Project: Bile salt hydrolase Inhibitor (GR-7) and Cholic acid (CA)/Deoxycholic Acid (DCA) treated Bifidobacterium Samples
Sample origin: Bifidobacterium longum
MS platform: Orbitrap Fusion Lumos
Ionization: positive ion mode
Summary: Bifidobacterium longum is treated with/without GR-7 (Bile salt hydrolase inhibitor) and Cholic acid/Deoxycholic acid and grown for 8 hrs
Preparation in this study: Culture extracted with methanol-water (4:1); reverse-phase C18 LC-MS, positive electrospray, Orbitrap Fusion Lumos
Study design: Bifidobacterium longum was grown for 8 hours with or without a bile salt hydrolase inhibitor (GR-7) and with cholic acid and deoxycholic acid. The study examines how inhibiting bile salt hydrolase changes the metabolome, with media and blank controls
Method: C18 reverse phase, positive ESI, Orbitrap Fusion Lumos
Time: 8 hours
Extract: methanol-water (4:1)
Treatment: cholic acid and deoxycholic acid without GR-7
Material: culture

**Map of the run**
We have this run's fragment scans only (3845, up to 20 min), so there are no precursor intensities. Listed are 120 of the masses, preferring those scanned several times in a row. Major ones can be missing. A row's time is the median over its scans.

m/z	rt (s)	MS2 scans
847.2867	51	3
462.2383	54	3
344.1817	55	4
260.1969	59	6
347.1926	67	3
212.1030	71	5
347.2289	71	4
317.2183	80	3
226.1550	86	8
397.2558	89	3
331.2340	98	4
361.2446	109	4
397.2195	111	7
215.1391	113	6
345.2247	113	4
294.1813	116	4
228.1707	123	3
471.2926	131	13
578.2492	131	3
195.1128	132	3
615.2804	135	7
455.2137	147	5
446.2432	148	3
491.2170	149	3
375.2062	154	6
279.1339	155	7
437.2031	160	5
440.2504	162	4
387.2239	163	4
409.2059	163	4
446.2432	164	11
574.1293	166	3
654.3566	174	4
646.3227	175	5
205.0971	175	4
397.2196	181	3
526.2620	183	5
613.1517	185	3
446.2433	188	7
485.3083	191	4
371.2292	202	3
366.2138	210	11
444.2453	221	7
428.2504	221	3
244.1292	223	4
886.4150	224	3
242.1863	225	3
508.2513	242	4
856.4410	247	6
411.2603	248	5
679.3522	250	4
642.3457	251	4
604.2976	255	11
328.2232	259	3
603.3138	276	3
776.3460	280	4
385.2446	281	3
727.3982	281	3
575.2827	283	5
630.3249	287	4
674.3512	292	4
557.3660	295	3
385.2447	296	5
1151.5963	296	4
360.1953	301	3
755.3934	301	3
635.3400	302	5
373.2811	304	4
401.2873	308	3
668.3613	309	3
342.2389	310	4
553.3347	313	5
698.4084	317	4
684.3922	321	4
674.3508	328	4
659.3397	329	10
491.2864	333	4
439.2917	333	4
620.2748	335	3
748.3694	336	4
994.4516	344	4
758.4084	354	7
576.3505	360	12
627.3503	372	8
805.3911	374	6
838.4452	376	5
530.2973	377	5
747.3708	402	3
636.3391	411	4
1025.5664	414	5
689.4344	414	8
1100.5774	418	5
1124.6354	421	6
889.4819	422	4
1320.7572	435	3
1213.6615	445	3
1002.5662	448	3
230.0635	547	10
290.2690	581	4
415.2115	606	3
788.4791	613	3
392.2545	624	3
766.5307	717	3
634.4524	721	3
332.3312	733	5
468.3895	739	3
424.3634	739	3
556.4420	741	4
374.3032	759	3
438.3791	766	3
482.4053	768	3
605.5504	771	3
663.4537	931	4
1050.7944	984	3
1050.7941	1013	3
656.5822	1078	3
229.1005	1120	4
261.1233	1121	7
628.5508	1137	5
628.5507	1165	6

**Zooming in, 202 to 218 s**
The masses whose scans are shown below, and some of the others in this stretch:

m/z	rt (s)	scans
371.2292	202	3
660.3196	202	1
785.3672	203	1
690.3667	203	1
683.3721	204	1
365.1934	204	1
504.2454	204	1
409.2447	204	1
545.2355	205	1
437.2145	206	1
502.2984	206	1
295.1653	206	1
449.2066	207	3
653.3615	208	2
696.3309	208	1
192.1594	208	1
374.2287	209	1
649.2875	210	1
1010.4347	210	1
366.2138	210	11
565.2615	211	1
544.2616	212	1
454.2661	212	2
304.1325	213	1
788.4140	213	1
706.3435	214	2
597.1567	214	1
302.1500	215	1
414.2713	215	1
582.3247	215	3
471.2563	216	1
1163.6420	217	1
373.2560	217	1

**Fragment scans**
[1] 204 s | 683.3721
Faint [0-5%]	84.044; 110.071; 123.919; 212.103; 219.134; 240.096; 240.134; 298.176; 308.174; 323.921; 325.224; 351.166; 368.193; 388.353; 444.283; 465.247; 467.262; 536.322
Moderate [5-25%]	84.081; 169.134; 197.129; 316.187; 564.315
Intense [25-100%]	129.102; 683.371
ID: Likely formula C30H50N8O10 ([M+H]+, ion C30H51N8O10+). Estimated probability 0.91. Class: Carboxylic acids and derivatives.
Ranked candidates for C30H50N8O10 [M+H]+: CC(C)C(NC(=O)C1CCCN1C(=O)C(CCCCN)NC(=O)C(CCC(N)=O)NC(=O)C1CCC(=O)N1)C(=O)NC(C(=O)O)C(C)O (in silico): 0.15; not listed: 0.85
Annotated peaks: 84.044 C4H6NO+; 84.081 C5H10N+; 110.071 C5H8N3+; 129.102 C6H13N2O+; 169.134 C9H17N2O+; 197.129 C10H17N2O2+; 212.103 C9H14N3O3+; 219.134 C9H19N2O4+; 240.134 C11H18N3O3+; 298.176 C14H24N3O4+; 325.224 C16H29N4O3+; 351.166 C16H23N4O5+; 368.193 C16H26N5O5+; 388.353 C21H46N3O3+; 564.315 C26H42N7O7+; 683.371 C30H51N8O10+ precursor

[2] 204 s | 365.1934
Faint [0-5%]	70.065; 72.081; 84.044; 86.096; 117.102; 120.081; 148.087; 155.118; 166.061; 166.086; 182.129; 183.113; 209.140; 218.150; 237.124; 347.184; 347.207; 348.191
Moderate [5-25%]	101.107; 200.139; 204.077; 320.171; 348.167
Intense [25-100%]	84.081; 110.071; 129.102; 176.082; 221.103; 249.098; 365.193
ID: Likely formula C16H24N6O4 ([M+H]+, ion C16H25N6O4+). Estimated probability 0.72.
Ranked candidates for C16H24N6O4 [M+H]+: CC(C)C(NC(=O)C(Cc1cnc[nH]1)NC(=O)C1CCC(=O)N1)C(N)=O: 0.27; not listed: 0.73
Annotated peaks: 84.081 C5H10N+; 101.107 C5H13N2+; 110.071 C5H8N3+; 129.102 C6H13N2O+; 166.061 C7H8N3O2+; 176.082 C9H10N3O+; 200.139 C9H18N3O2+; 204.077 C10H10N3O2+; 221.103 C10H13N4O2+; 249.098 C11H13N4O3+; 320.171 C15H22N5O3+; 348.167 C16H22N5O4+; 365.193 C16H25N6O4+ precursor

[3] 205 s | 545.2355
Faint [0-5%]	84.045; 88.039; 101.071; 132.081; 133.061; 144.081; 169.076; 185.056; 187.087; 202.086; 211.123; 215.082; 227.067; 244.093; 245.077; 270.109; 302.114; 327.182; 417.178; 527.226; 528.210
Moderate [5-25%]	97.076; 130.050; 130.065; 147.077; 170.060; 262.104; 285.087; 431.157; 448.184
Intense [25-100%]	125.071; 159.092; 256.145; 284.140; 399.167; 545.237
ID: Likely formula C25H32N6O8 ([M+H]+, ion C25H33N6O8+). Estimated probability 1.00. Class: Polypeptides.
Ranked candidates for C25H32N6O8 [M+H]+: NC(=O)CCC(NC(=O)C(CC(=O)O)NC(=O)C(Cc1c[nH]c2ccccc12)NC(=O)C1CCCN1)C(=O)O (in silico): 0.21; not listed: 0.79
Annotated peaks: 84.045 C4H6NO+; 97.076 C5H9N2+; 125.071 C6H9N2O+; 130.050 C5H8NO3+; 130.065 C9H8N+; 132.081 C9H10N+; 147.077 C5H11N2O3+; 159.092 C10H11N2+; 170.060 C11H8NO+; 187.087 C11H11N2O+; 211.123 C14H15N2+; 256.145 C15H18N3O+; 262.104 C9H16N3O6+; 270.109 C11H16N3O5+; 284.140 C16H18N3O2+; 302.114 C15H16N3O4+; 399.167 C22H25NO6+•; 527.226 C25H31N6O7+; 528.210 C25H30N5O8+; 545.237 C25H33N6O8+ precursor

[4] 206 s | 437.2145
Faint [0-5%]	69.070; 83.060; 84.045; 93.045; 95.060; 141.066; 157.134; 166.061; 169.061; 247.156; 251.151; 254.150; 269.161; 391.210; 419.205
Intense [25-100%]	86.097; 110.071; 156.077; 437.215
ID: Ion formula C19H29N6O6+; adduct and structure open. Estimated probability 0.96. Class: Polypeptides.
Annotated peaks: 86.097 C5H12N+; 110.071 C5H8N3+; 156.077 C6H10N3O2+; 269.161 C12H21N4O3+; 391.210 C18H27N6O4+; 419.205 C19H27N6O5+; 437.215 C19H29N6O6+ precursor

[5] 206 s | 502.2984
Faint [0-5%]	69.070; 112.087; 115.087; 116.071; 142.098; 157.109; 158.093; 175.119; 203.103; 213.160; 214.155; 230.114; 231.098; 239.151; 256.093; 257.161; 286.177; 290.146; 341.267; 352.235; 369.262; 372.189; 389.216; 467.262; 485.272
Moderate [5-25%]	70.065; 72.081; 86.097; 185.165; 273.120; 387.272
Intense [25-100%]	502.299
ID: Likely formula C21H39N7O7 ([M+H]+, ion C21H40N7O7+). Estimated probability 1.00.
Ranked candidates for C21H39N7O7 [M+H]+: CCC(C)C(N)C(=O)NC(C(=O)NC(CCCNC(=N)N)C(=O)NC(CC(=O)O)C(=O)O)C(C)C (in silico): 0.15; not listed: 0.85
Annotated peaks: 69.070 C5H9+; 70.065 C4H8N+; 72.081 C4H10N+; 86.097 C5H12N+; 112.087 C5H10N3+; 115.087 C5H11N2O+; 116.071 C5H10NO2+; 142.098 C6H12N3O+; 157.109 C6H13N4O+; 158.093 C6H12N3O2+; 175.119 C6H15N4O2+; 185.165 C10H21N2O+; 213.160 C11H21N2O2+; 214.155 C10H20N3O2+; 239.151 C11H19N4O2+; 257.161 C11H21N4O3+; 273.120 C10H17N4O5+; 286.177 C13H24N3O4+; 290.146 C10H20N5O5+; 467.262 C21H35N6O6+; 485.272 C21H37N6O7+; 502.299 C21H40N7O7+ precursor

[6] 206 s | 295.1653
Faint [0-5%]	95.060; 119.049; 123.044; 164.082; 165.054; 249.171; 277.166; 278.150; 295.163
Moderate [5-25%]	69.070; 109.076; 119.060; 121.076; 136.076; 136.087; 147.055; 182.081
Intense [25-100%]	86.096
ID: [M+H]+ of C15H22N2O4; a weak lead is H-Leu-Tyr-OH, CC(C)CC(N)C(=O)NC(Cc1ccc(O)cc1)C(=O)O or something close to it. Estimated probability 0.62. Class: Carboxylic acids and derivatives.
Annotated peaks: 69.070 C5H9+; 86.096 C5H12N+; 109.076 C6H9N2+; 119.060 C7H7N2+; 121.076 C7H9N2+; 136.076 C8H10NO+; 147.055 C8H7N2O+; 165.054 C9H9O3+; 182.081 C9H12NO3+; 295.163 C15H23N2O4+ precursor

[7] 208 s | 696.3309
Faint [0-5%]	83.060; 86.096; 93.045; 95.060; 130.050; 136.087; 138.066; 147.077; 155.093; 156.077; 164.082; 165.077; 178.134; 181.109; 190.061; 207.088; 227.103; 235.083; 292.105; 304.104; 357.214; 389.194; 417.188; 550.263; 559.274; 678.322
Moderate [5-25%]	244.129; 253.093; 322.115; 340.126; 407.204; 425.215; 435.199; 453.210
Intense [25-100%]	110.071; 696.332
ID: Likely formula C29H45N9O11 ([M+H]+, ion C29H46N9O11+). Estimated probability 0.99.
Annotated peaks: 83.060 C4H7N2+; 93.045 C5H5N2+; 110.071 C5H8N3+; 130.050 C5H8NO3+; 138.066 C6H8N3O+; 147.077 C5H11N2O3+; 156.077 C6H10N3O2+; 181.109 C8H13N4O+; 190.061 C9H8N3O2+; 207.088 C9H11N4O2+; 235.083 C10H11N4O3+; 417.188 C19H25N6O5+; 678.322 C29H44N9O10+; 696.332 C29H46N9O11+ precursor

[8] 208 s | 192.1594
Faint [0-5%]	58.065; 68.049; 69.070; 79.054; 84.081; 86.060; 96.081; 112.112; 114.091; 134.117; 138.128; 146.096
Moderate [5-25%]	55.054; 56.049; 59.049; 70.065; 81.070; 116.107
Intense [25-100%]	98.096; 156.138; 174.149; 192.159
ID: C9H21NO3, seen as [M+H]+. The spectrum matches Triisopropanolamine, C(C)(O)CN(CC(C)O)CC(C)O (MSI level 2). A positional isomer or stereoisomer could give the same spectrum.
Annotated peaks: 59.049 C3H7O+; 81.070 C6H9+; 96.081 C6H10N+; 98.096 C6H12N+; 114.091 C6H12NO+; 116.107 C6H14NO+; 138.128 C9H16N+; 156.138 C9H18NO+; 174.149 C9H20NO2+; 192.159 C9H22NO3+ precursor

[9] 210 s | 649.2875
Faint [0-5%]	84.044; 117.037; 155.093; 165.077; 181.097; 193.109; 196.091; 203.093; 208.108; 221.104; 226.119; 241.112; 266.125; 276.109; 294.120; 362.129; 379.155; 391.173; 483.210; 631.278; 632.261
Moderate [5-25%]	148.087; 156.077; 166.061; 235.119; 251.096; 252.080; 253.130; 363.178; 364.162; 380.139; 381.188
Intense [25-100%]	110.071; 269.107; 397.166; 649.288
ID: Likely formula C27H40N10O7S ([M+H]+, ion C27H41N10O7S+). Estimated probability 0.99. Class: Carboxylic acids and derivatives.
Ranked candidates for C27H40N10O7S [M+H]+: CSCCC(N)C(=O)NC(Cc1cnc[nH]1)C(=O)NC(CCC(N)=O)C(=O)N1CCCC1C(=O)NC(Cc1cnc[nH]1)C(=O)O (in silico): 0.20; CSCCC(N)C(=O)NC(Cc1cnc[nH]1)C(=O)NC(CCC(N)=O)C(=O)NC(Cc1cnc[nH]1)C(=O)N1CCCC1C(=O)O (in silico): 0.03; not listed: 0.77
Annotated peaks: 110.071 C5H8N3+; 148.087 C8H10N3+; 156.077 C6H10N3O2+; 166.061 C7H8N3O2+; 193.109 C9H13N4O+; 203.093 C10H11N4O+; 266.125 C11H16N5O3+; 632.261 C27H38N9O7S+; 649.288 C27H41N10O7S+ precursor

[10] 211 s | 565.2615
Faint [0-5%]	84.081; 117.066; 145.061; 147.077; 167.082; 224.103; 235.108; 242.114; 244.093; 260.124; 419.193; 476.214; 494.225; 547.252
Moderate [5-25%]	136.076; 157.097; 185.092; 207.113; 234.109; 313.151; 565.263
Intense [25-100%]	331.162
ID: Likely formula C25H36N6O9 ([M+H]+, ion C25H37N6O9+). Estimated probability 0.99. Class: Polypeptides.
Ranked candidates for C25H36N6O9 [M+H]+: CC(N)C(=O)NC(Cc1ccc(O)cc1)C(=O)N1CCCC1C(=O)NC(CO)C(=O)NCC(=O)NC(C)C(=O)O (in silico): 0.10; CC(NC(=O)CNC(=O)C(CO)NC(=O)C1CCCN1C(=O)C(C)NC(=O)C(N)Cc1ccc(O)cc1)C(=O)O (in silico): 0.03; not listed: 0.87
Annotated peaks: 136.076 C8H10NO+; 145.061 C5H9N2O3+; 157.097 C7H13N2O2+; 185.092 C8H13N2O3+; 207.113 C11H15N2O2+; 234.109 C8H16N3O5+; 313.151 C13H21N4O5+; 331.162 C13H23N4O6+; 565.263 C25H37N6O9+ precursor

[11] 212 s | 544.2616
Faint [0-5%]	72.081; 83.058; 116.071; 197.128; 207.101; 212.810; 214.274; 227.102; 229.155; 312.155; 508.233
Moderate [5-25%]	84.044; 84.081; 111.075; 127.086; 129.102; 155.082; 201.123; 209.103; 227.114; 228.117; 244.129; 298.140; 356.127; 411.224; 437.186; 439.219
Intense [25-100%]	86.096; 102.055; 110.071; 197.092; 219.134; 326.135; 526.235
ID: Best ion formula, uncertain: C23H38N5O10+. Estimated probability 0.77.
Annotated peaks: 84.044 C4H6NO+; 84.081 C5H10N+; 86.096 C5H12N+; 102.055 C4H8NO2+; 110.071 C5H8N3+; 116.071 C5H10NO2+; 127.086 C6H11N2O+; 129.102 C6H13N2O+; 155.082 C7H11N2O2+; 197.092 C9H13N2O3+; 201.123 C9H17N2O3+; 219.134 C9H19N2O4+; 227.102 C10H15N2O4+; 227.114 C9H15N4O3+; 244.129 C10H18N3O4+; 298.140 C13H20N3O5+; 312.155 C14H22N3O5+; 326.135 C14H20N3O6+; 411.224 C19H31N4O6+; 439.219 C20H31N4O7+

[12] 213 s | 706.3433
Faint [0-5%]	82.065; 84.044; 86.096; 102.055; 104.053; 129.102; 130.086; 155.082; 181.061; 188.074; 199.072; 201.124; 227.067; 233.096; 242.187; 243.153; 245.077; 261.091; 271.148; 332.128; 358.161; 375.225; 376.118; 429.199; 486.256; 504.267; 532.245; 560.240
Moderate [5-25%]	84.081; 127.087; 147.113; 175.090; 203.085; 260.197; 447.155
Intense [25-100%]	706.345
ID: Likely formula C29H51N7O11S ([M+H]+, ion C29H52N7O11S+). Estimated probability 0.98.
Annotated peaks: 82.065 C5H8N+; 84.044 C4H6NO+; 84.081 C5H10N+; 86.096 C5H12N+; 102.055 C4H8NO2+; 104.053 C4H10NS+; 127.087 C6H11N2O+; 129.102 C6H13N2O+; 130.086 C6H12NO2+; 147.113 C6H15N2O2+; 155.082 C7H11N2O2+; 175.090 C7H15N2OS+; 181.061 C8H9N2O3+; 188.074 C8H14NO2S+; 201.124 C9H17N2O3+; 242.187 C12H24N3O2+; 243.153 C12H23N2OS+; 260.197 C12H26N3O3+; 486.256 C21H36N5O8+; 706.345 C29H52N7O11S+ precursor

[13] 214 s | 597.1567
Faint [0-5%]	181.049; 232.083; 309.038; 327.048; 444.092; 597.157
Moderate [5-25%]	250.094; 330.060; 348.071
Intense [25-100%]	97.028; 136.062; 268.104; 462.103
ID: Likely formula C20H25N10O10P ([M+H]+, ion C20H26N10O10P+). Estimated probability 0.99. Class: Purine nucleotides.
Ranked candidates for C20H25N10O10P [M+H]+: Nc1ncnc2c1ncn2C1OC(COP(=O)(O)OC2C(CO)OC(n3cnc4c(N)ncnc43)C2O)C(O)C1O: 0.46; Nc1ncnc2c1ncn2C1OC(COP(=O)(O)OC2C(O)C(CO)OC2n2cnc3c(N)ncnc32)C(O)C1O: 0.18; Nc1ncnc2c1ncn2C1OC(COP(=O)(O)OCC2OC(n3cnc4c(N)ncnc43)C(O)C2O)C(O)C1O: 0.03; Nc1ncnc2c1ncn2C1OC(CO)C(OP(=O)(O)OC2C(CO)OC(n3cnc4c(N)ncnc43)C2O)C1O: 0.03; not listed: 0.30
Annotated peaks: 97.028 C5H5O2+; 136.062 C5H6N5+; 250.094 C10H12N5O3+; 597.157 C20H26N10O10P+ precursor

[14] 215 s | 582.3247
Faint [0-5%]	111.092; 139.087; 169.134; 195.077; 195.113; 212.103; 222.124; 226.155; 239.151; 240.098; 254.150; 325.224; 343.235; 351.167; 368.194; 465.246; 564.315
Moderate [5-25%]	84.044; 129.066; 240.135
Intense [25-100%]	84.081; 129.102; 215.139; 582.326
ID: Likely formula C26H43N7O8 ([M+H]+, ion C26H44N7O8+). Estimated probability 0.99. Class: Polypeptides.
Annotated peaks: 84.044 C4H6NO+; 84.081 C5H10N+; 129.066 C5H9N2O2+; 129.102 C6H13N2O+; 215.139 C10H19N2O3+; 240.135 C11H18N3O3+; 582.326 C26H44N7O8+ precursor

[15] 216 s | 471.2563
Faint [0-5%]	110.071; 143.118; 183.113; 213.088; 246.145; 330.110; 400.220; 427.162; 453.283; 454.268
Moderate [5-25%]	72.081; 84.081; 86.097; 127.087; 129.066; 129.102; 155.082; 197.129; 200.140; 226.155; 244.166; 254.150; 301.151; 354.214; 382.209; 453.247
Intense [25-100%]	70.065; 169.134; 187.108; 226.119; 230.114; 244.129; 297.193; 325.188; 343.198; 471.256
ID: Likely formula C20H34N6O7 ([M+H]+, ion C20H35N6O7+). Estimated probability 0.96.
Annotated peaks: 70.065 C4H8N+; 72.081 C4H10N+; 84.081 C5H10N+; 86.097 C5H12N+; 127.087 C6H11N2O+; 129.066 C5H9N2O2+; 129.102 C6H13N2O+; 155.082 C7H11N2O2+; 169.134 C9H17N2O+; 187.108 C8H15N2O3+; 197.129 C10H17N2O2+; 200.140 C9H18N3O2+; 226.119 C10H16N3O3+; 226.155 C11H20N3O2+; 230.114 C9H16N3O4+; 244.129 C10H18N3O4+; 244.166 C11H22N3O3+; 254.150 C12H20N3O3+; 297.193 C14H25N4O3+; 301.151 C12H21N4O5+; 325.188 C15H25N4O4+; 343.198 C15H27N4O5+; 354.214 C16H28N5O4+; 382.209 C17H28N5O5+; 471.256 C20H35N6O7+ precursor

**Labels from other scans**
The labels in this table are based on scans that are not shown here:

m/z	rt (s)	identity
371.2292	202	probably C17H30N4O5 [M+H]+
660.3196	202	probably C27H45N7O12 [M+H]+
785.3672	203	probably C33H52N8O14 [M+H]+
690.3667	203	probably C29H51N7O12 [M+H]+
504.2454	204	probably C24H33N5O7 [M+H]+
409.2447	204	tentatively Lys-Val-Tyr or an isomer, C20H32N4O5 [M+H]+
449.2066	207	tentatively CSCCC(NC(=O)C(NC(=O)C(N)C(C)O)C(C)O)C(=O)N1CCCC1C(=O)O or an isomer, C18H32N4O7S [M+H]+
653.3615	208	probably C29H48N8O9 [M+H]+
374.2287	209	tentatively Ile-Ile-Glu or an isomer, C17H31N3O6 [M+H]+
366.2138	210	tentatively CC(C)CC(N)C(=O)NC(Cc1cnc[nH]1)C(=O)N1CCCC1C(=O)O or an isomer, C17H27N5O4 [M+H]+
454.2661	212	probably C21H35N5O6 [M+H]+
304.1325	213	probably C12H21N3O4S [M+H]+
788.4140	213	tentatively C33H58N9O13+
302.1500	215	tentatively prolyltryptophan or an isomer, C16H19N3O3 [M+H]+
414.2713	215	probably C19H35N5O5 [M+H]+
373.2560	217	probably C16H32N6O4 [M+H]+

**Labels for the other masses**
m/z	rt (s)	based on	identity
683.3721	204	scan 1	probably C30H50N8O10 [M+H]+
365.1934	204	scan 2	probably C16H24N6O4 [M+H]+
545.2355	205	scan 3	probably C25H32N6O8 [M+H]+
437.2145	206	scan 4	C19H29N6O6+
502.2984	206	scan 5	probably C21H39N7O7 [M+H]+
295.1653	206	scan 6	tentatively H-Leu-Tyr-OH or an isomer, C15H22N2O4 [M+H]+
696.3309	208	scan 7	probably C29H45N9O11 [M+H]+
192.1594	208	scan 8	putatively Triisopropanolamine, C9H21NO3 [M+H]+, usually a lab contaminant
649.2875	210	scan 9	probably C27H40N10O7S [M+H]+
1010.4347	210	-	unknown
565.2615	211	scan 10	probably C25H36N6O9 [M+H]+
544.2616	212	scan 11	tentatively C23H38N5O10+
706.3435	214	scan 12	probably C29H51N7O11S [M+H]+
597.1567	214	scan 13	probably C20H25N10O10P [M+H]+
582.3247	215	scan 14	probably C26H43N7O8 [M+H]+
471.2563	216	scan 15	probably C20H34N6O7 [M+H]+
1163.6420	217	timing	probably [2M+H]+ of the molecule that gives 582.3247 (C26H43N7O8)

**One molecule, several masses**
- At 215 s, 2 masses probably come from one molecule, C26H43N7O8: 582.3247 [M+H]+ and 1163.6420 [2M+H]+.